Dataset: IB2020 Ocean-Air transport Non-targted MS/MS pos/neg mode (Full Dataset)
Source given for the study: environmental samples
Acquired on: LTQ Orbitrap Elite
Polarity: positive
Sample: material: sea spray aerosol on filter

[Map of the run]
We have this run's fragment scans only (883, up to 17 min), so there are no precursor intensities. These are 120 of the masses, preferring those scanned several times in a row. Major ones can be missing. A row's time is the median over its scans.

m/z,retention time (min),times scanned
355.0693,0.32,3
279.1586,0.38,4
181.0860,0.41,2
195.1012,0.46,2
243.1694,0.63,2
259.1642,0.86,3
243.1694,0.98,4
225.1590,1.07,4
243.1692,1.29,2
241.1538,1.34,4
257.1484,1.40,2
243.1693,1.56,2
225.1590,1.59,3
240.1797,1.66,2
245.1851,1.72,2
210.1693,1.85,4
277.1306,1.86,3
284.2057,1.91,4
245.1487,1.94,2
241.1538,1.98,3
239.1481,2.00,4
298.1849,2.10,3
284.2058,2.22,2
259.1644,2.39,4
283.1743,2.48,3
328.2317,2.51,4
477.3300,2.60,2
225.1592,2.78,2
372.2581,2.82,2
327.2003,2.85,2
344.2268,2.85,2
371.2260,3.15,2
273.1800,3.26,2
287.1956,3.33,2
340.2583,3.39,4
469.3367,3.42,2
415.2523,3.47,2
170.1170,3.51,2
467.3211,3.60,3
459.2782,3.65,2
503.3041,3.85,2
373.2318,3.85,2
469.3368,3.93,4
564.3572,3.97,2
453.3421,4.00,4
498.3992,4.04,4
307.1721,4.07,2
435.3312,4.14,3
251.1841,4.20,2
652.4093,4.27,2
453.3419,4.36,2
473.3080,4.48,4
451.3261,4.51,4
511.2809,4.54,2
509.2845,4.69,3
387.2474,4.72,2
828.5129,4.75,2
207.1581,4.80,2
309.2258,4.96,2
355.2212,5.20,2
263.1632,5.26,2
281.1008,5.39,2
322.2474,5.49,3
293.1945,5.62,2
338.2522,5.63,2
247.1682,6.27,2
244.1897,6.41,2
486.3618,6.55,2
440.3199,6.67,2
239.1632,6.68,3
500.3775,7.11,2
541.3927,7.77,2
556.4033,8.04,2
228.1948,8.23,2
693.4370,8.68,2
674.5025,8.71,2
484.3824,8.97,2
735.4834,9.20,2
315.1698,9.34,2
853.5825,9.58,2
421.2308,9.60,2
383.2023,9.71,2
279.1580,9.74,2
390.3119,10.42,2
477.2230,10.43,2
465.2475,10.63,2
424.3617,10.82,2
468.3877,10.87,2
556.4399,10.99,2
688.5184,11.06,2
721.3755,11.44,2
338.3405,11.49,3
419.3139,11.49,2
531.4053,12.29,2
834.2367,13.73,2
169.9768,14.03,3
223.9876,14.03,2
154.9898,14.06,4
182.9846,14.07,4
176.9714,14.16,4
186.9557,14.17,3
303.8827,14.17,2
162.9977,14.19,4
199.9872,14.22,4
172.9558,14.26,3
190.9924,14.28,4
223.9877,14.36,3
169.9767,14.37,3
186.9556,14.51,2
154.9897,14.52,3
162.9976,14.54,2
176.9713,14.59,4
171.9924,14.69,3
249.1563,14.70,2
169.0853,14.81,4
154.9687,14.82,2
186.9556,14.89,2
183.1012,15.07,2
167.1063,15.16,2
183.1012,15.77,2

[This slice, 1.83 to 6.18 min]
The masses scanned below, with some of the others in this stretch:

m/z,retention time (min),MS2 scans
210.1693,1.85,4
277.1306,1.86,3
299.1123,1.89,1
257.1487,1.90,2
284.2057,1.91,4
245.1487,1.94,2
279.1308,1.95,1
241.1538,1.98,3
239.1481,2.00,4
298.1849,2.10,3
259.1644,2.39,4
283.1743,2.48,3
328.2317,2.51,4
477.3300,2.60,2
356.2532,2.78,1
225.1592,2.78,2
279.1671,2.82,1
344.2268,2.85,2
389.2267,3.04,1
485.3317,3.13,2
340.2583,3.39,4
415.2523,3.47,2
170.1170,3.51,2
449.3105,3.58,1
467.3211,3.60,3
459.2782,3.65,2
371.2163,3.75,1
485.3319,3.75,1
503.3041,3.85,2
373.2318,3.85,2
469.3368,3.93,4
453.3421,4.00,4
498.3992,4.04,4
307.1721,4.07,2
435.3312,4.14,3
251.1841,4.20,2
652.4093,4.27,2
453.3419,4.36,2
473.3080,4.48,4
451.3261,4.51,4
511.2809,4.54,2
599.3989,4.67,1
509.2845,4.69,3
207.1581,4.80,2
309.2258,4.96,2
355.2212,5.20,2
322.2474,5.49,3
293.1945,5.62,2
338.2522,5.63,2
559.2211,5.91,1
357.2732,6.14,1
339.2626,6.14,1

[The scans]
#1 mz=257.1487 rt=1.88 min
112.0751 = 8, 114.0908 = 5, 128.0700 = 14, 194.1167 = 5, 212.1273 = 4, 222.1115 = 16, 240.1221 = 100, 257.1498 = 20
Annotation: Composition C12H21N2O4+; not identified further. Estimated probability 0.99.
Fragment ions: 112.0751 C6H10NO+ (C6H11NO3 lost); 114.0908 C6H12NO+ (C6H9NO3 lost); 128.0700 C6H10NO2+ (C6H11NO2 lost); 194.1167 C11H16NO2+ (CH5NO2 lost); 212.1273 C11H18NO3+ (CH3NO lost); 222.1115 C12H16NO3+ (H2O + NH3 lost); 240.1221 C12H18NO4+ (NH3 lost); 257.1498 precursor

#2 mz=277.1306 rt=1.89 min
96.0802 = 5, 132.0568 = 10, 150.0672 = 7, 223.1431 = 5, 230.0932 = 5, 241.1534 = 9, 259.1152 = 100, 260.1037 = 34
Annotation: Mass differences fit NH3 to 260.1037. Small ions: 96.0802 C6H10N+.

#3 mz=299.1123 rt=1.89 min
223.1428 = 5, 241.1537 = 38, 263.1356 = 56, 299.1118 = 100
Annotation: Ion C12H21ClN2NaO3+, likely [M+Na]+ of C12H21ClN2O3; structure open. Estimated probability 0.71.
Fragment ions: 223.1428 C12H19N2O2+; 241.1537 C12H21N2O3+ (ClNa lost); 263.1356 C12H20N2NaO3+ (HCl lost); 299.1118 precursor

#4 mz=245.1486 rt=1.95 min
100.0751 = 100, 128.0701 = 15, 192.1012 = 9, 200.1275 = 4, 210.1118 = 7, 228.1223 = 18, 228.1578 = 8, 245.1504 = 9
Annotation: Ion C11H21N2O4+, likely [M+H]+ of C11H20N2O4; structure open. Estimated probability 0.77.
Fragment ions: 100.0751 C5H10NO+ (C6H11NO3 lost); 128.0701 C6H10NO2+ (C5H11NO2 lost); 192.1012 C11H14NO2+ (2 H2O + NH3 lost); 200.1275 C10H18NO3+ (CH3NO lost); 210.1118 C11H16NO3+ (H2O + NH3 lost); 228.1223 C11H18NO4+ (NH3 lost); 245.1504 precursor

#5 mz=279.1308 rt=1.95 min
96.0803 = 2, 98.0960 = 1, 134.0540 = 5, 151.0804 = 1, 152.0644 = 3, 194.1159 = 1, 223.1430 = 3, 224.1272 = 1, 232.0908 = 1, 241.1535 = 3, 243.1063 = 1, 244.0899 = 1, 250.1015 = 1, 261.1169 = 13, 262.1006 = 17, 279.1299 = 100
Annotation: Small ions: 98.0960 C6H12N+, 96.0803 C6H10N+.

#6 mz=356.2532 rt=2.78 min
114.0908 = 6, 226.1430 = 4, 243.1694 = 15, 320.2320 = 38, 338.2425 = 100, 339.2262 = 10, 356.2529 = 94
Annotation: Ion C18H34N3O4+, likely [M+H]+ of C18H33N3O4; structure open. Estimated probability 0.73.
Fragment ions: 114.0908 C6H12NO+; 226.1430 C12H20NO3+ (C6H14N2O lost); 243.1694 C12H23N2O3+ (C6H11NO lost); 320.2320 C18H30N3O2+ (2 H2O lost); 338.2425 C18H32N3O3+ (H2O lost); 339.2262 C18H31N2O4+ (NH3 lost); 356.2529 precursor

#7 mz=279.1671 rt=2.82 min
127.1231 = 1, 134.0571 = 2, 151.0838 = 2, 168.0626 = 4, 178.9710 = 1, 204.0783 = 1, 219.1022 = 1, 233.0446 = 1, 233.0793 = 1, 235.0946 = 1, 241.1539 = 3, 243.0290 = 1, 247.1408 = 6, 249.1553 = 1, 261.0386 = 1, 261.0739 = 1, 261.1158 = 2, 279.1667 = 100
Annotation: Ion C13H24N2NaO3+, likely [M+Na]+ of C13H24N2O3; structure open. Estimated probability 0.76.
Fragment ions: 127.1231 C7H15N2+ (C6H9NaO3 lost); 134.0571 C6H9NNaO+ (C7H15NO2 lost); 151.0838 C6H12N2NaO+ (C7H12O2 lost); 168.0626 C6H11NNaO3+ (C7H13N lost); 241.1539 C12H21N2O3+ (CH3Na lost); 247.1408 C12H20N2NaO2+ (CH4O lost); 249.1553 C12H22N2NaO2+ (CH2O lost); 279.1667 precursor

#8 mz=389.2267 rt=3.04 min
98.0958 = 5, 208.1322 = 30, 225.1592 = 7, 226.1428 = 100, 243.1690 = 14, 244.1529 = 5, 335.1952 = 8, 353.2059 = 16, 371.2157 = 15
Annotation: Ion C18H33N2O7+, likely [M+H]+ of C18H32N2O7; structure open. Estimated probability 0.86. Likely class: Carboxylic acids and derivatives.
Fragment ions: 98.0958 C6H12N+; 208.1322 C12H18NO2+ (C6H15NO5 lost); 225.1592 C12H21N2O2+ (C6H12O5 lost); 226.1428 C12H20NO3+ (C6H13NO4 lost); 243.1690 C12H23N2O3+ (C6H10O4 lost); 244.1529 C12H22NO4+ (C6H11NO3 lost); 335.1952 C18H27N2O4+ (3 H2O lost); 353.2059 C18H29N2O5+ (2 H2O lost); 371.2157 C18H31N2O6+ (H2O lost)

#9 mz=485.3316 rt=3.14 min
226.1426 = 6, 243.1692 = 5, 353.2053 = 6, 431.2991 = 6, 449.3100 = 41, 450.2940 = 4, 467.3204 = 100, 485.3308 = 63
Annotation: Ion C24H45N4O6+, likely [M+H]+ of C24H44N4O6; structure open. Estimated probability 0.95.
Fragment ions: 226.1426 C12H20NO3+; 243.1692 C12H23N2O3+; 353.2053 C18H29N2O5+ (C6H16N2O lost); 431.2991 C24H39N4O3+ (3 H2O lost); 449.3100 C24H41N4O4+ (2 H2O lost); 450.2940 C24H40N3O5+ (H2O + NH3 lost); 467.3204 C24H43N4O5+ (H2O lost); 485.3308 precursor

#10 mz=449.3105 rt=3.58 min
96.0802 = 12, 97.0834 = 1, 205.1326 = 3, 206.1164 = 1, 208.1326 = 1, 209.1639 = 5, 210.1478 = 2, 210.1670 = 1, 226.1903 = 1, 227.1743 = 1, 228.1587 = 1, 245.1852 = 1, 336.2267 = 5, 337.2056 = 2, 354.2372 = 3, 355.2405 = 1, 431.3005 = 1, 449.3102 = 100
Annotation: Tentative composition C24H41N4O4+. Estimated probability 0.81.
Fragment ions: 96.0802 C6H10N+; 205.1326 C12H17N2O+; 206.1164 C12H16NO2+; 208.1326 C12H18NO2+; 209.1639 C12H21N2O+; 210.1478 C12H20NO2+; 226.1903 C12H24N3O+; 227.1743 C12H23N2O2+; 228.1587 C12H22NO3+; 245.1852 C12H25N2O3+; 336.2267 C18H30N3O3+ (C6H11NO lost); 354.2372 C18H32N3O4+ (C6H9N lost); 431.3005 C24H39N4O3+ (H2O lost); 449.3102 precursor

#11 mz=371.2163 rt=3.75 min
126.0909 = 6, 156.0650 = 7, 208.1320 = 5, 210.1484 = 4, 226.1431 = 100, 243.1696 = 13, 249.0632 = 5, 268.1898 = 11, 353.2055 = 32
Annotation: Ion C18H31N2O6+, likely [M+H]+ of C18H30N2O6; structure open. Estimated probability 0.84.
Fragment ions: 126.0909 C7H12NO+; 156.0650 C7H10NO3+; 208.1320 C12H18NO2+ (C6H13NO4 lost); 210.1484 C12H20NO2+ (C6H11NO4 lost); 226.1431 C12H20NO3+ (C6H11NO3 lost); 243.1696 C12H23N2O3+ (C6H8O3 lost); 268.1898 C15H26NO3+ (C3H5NO3 lost); 353.2055 C18H29N2O5+ (H2O lost)

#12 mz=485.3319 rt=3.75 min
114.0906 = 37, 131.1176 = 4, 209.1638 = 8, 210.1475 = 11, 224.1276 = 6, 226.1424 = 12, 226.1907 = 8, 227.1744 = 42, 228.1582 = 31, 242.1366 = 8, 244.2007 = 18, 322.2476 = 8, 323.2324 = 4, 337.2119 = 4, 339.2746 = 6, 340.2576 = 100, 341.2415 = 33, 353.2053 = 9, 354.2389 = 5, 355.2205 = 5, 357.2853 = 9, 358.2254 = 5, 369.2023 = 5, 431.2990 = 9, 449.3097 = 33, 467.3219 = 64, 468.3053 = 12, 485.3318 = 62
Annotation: Ion C24H45N4O6+, likely [M+H]+ of C24H44N4O6; structure open. Estimated probability 0.95.
Chance of each structure for C24H44N4O6 [M+H]+: 13% NC(=O)CCCCCNC(=O)CCCCCNC(=O)CCCCCNC(=O)CCCCC(=O)O (in silico); 87% other
Fragment ions: 114.0906 C6H12NO+; 131.1176 C6H15N2O+; 209.1638 C12H21N2O+; 210.1475 C12H20NO2+; 224.1276 C12H18NO3+; 226.1424 C12H20NO3+; 226.1907 C12H24N3O+; 227.1744 C12H23N2O2+; 228.1582 C12H22NO3+; 242.1366 C12H20NO4+; 244.2007 C12H26N3O2+; 322.2476 C18H32N3O2+ (C6H13NO4 lost); 323.2324 C18H31N2O3+ (C6H14N2O3 lost); 339.2746 C18H35N4O2+ (C6H10O4 lost); 340.2576 C18H34N3O3+ (C6H11NO3 lost); 341.2415 C18H33N2O4+ (C6H12N2O2 lost); 353.2053 C18H29N2O5+ (C6H16N2O lost); 355.2205 C18H31N2O5+ (C6H14N2O lost); 431.2990 C24H39N4O3+ (3 H2O lost); 449.3097 C24H41N4O4+ (2 H2O lost); 467.3219 C24H43N4O5+ (H2O lost); 468.3053 C24H42N3O6+ (NH3 lost); 485.3318 precursor

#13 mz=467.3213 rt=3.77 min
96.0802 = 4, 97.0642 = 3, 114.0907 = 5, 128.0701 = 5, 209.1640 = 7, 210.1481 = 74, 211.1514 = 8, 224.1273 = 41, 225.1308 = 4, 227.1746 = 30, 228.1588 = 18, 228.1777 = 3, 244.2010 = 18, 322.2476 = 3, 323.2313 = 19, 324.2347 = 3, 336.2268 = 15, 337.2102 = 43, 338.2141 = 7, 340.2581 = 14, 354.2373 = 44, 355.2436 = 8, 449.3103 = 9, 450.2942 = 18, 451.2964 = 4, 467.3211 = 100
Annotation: Composition C24H43N4O5+; not identified further. Estimated probability 0.97.
Fragment ions: 96.0802 C6H10N+; 97.0642 C6H9O+; 114.0907 C6H12NO+; 128.0701 C6H10NO2+; 209.1640 C12H21N2O+; 210.1481 C12H20NO2+; 224.1273 C12H18NO3+; 227.1746 C12H23N2O2+; 228.1588 C12H22NO3+; 244.2010 C12H26N3O2+; 322.2476 C18H32N3O2+ (C6H11NO3 lost); 323.2313 C18H31N2O3+ (C6H12N2O2 lost); 336.2268 C18H30N3O3+ (C6H13NO2 lost); 337.2102 C18H29N2O4+ (C6H14N2O lost); 340.2581 C18H34N3O3+ (C6H9NO2 lost); 354.2373 C18H32N3O4+ (C6H11NO lost); 449.3103 C24H41N4O4+ (H2O lost); 450.2942 C24H40N3O5+ (NH3 lost); 467.3211 precursor

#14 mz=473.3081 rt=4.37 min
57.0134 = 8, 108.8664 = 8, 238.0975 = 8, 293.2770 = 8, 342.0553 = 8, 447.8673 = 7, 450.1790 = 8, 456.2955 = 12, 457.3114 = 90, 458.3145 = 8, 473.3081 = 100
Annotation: Composition C24H42N4NaO4+; not identified further. This ion alone may not settle the call.

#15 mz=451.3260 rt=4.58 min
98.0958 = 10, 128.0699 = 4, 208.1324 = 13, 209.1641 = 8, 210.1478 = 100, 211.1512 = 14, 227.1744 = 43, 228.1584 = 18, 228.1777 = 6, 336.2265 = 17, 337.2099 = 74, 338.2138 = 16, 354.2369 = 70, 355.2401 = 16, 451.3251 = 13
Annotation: Ion C24H43N4O4+, likely [M+H]+ of C24H42N4O4; structure open. Estimated probability 0.84. Likely class: Lactams.
Chance of each structure for C24H42N4O4 [M+H]+: 15% O=C1CCCCC(=O)NCCCCCCNC(=O)CCCCC(=O)NCCCCC=CN1 (in silico); 85% other
Fragment ions: 98.0958 C6H12N+; 128.0699 C6H10NO2+; 208.1324 C12H18NO2+; 209.1641 C12H21N2O+; 210.1478 C12H20NO2+; 227.1744 C12H23N2O2+; 228.1584 C12H22NO3+; 336.2265 C18H30N3O3+ (C6H13NO lost); 337.2099 C18H29N2O4+ (C6H14N2 lost); 354.2369 C18H32N3O4+ (C6H11N lost); 451.3251 precursor

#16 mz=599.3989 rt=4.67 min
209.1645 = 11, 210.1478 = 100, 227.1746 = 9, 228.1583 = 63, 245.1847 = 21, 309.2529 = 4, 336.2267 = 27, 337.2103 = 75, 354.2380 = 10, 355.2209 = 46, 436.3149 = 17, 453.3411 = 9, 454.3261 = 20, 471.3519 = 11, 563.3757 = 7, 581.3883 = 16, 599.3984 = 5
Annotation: Ion C30H55N4O8+, likely [M+H]+ of C30H54N4O8; structure open. Estimated probability 0.98.
Chance of each structure for C30H54N4O8 [M+H]+: 10% O=C(O)CCCCC(=O)NCCCCCCNC(=O)CCCCC(=O)NCCCCCCNC(=O)CCCCC(=O)O (in silico); 90% other
Fragment ions: 209.1645 C12H21N2O+; 210.1478 C12H20NO2+; 227.1746 C12H23N2O2+; 228.1583 C12H22NO3+; 245.1847 C12H25N2O3+; 309.2529 C18H33N2O2+; 336.2267 C18H30N3O3+; 337.2103 C18H29N2O4+; 355.2209 C18H31N2O5+; 436.3149 C24H42N3O4+ (C6H13NO4 lost); 453.3411 C24H45N4O4+ (C6H10O4 lost); 454.3261 C24H44N3O5+ (C6H11NO3 lost); 471.3519 C24H47N4O5+ (C6H8O3 lost); 563.3757 C30H51N4O6+ (2 H2O lost); 581.3883 C30H53N4O7+ (H2O lost); 599.3984 precursor

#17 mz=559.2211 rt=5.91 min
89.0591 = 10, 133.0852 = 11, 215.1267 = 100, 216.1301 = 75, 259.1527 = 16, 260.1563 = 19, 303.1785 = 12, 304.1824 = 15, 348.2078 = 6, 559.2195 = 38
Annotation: Small ions: 133.0852 C6H13O3+, 89.0591 C4H9O2+.

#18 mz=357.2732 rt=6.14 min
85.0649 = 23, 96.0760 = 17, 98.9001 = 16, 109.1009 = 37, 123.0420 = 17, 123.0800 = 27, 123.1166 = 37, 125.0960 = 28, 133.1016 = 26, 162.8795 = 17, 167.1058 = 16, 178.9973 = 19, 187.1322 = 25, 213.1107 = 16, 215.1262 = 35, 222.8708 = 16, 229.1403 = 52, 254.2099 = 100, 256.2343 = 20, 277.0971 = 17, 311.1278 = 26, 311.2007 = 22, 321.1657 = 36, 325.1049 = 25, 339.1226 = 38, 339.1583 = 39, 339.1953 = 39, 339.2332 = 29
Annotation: Tentative composition C19H37N2O4+.

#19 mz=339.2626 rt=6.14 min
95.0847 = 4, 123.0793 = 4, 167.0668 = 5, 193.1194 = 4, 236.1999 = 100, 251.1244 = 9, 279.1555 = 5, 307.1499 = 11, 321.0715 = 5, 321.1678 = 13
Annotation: Tentative composition C19H35N2O3+. Estimated probability 0.61.
Fragment ions: 95.0847 C7H11+; 123.0793 C8H11O+; 236.1999 C15H26NO+ (C4H9NO2 lost)

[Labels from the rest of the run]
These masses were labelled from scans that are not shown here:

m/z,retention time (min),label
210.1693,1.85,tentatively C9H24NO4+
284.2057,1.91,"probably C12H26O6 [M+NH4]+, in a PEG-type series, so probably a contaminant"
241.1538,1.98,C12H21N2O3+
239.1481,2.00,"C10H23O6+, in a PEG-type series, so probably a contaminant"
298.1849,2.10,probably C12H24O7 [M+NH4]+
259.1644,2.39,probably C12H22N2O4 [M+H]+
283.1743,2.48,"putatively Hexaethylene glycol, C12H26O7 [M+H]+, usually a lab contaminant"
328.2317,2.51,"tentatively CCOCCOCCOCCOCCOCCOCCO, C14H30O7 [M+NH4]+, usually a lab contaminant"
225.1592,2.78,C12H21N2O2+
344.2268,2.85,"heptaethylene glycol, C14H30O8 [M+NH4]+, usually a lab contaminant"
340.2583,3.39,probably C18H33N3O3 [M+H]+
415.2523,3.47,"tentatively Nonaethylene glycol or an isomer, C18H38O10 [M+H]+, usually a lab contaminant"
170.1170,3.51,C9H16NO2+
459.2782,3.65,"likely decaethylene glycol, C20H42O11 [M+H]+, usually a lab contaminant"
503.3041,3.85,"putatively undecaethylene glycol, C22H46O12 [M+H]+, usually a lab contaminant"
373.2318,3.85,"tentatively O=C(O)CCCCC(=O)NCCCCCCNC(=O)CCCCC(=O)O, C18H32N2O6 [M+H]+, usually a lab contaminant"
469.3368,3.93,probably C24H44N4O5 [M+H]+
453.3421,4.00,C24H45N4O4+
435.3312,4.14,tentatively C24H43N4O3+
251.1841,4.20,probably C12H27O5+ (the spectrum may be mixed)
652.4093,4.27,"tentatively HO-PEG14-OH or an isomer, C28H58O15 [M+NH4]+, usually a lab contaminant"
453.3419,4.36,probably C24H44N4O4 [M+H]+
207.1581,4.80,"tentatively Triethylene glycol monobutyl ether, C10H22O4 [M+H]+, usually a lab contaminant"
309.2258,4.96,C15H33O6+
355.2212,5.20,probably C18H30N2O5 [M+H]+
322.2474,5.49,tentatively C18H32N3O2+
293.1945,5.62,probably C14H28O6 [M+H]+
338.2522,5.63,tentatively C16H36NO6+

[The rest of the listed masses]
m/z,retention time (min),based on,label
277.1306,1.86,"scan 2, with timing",probably [M+H]+ of the molecule that gives 299.1123 (C12H21ClN2O3)
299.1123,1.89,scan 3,probably C12H21ClN2O3 [M+Na]+
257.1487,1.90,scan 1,C12H21N2O4+
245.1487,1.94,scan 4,probably C11H20N2O4 [M+H]+
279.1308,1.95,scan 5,unlabelled
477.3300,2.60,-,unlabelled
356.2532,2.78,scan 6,probably C18H33N3O4 [M+H]+
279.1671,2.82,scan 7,probably C13H24N2O3 [M+Na]+
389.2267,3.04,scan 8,probably C18H32N2O7 [M+H]+
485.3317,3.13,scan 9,probably C24H44N4O6 [M+H]+
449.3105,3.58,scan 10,tentatively C24H41N4O4+
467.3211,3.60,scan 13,C24H43N4O5+
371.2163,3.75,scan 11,probably C18H30N2O6 [M+H]+
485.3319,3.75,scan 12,probably C24H44N4O6 [M+H]+
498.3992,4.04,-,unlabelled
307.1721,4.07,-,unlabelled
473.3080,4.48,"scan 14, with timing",probably [M+Na]+ of the molecule that gives 451.3261 (C24H42N4O4)
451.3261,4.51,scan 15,probably C24H42N4O4 [M+H]+
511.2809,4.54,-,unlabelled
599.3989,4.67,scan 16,probably C30H54N4O8 [M+H]+
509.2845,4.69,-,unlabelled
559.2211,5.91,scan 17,unlabelled
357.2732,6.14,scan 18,tentatively C19H37N2O4+
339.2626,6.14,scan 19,tentatively C19H35N2O3+

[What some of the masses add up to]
- At 1.89 min, 2 masses probably come from one molecule, C12H21ClN2O3: 299.1123 [M+Na]+ and 277.1306 [M+H]+.
- At 4.51 min, 2 masses probably come from one molecule, C24H42N4O4: 451.3261 [M+H]+ and 473.3080 [M+Na]+.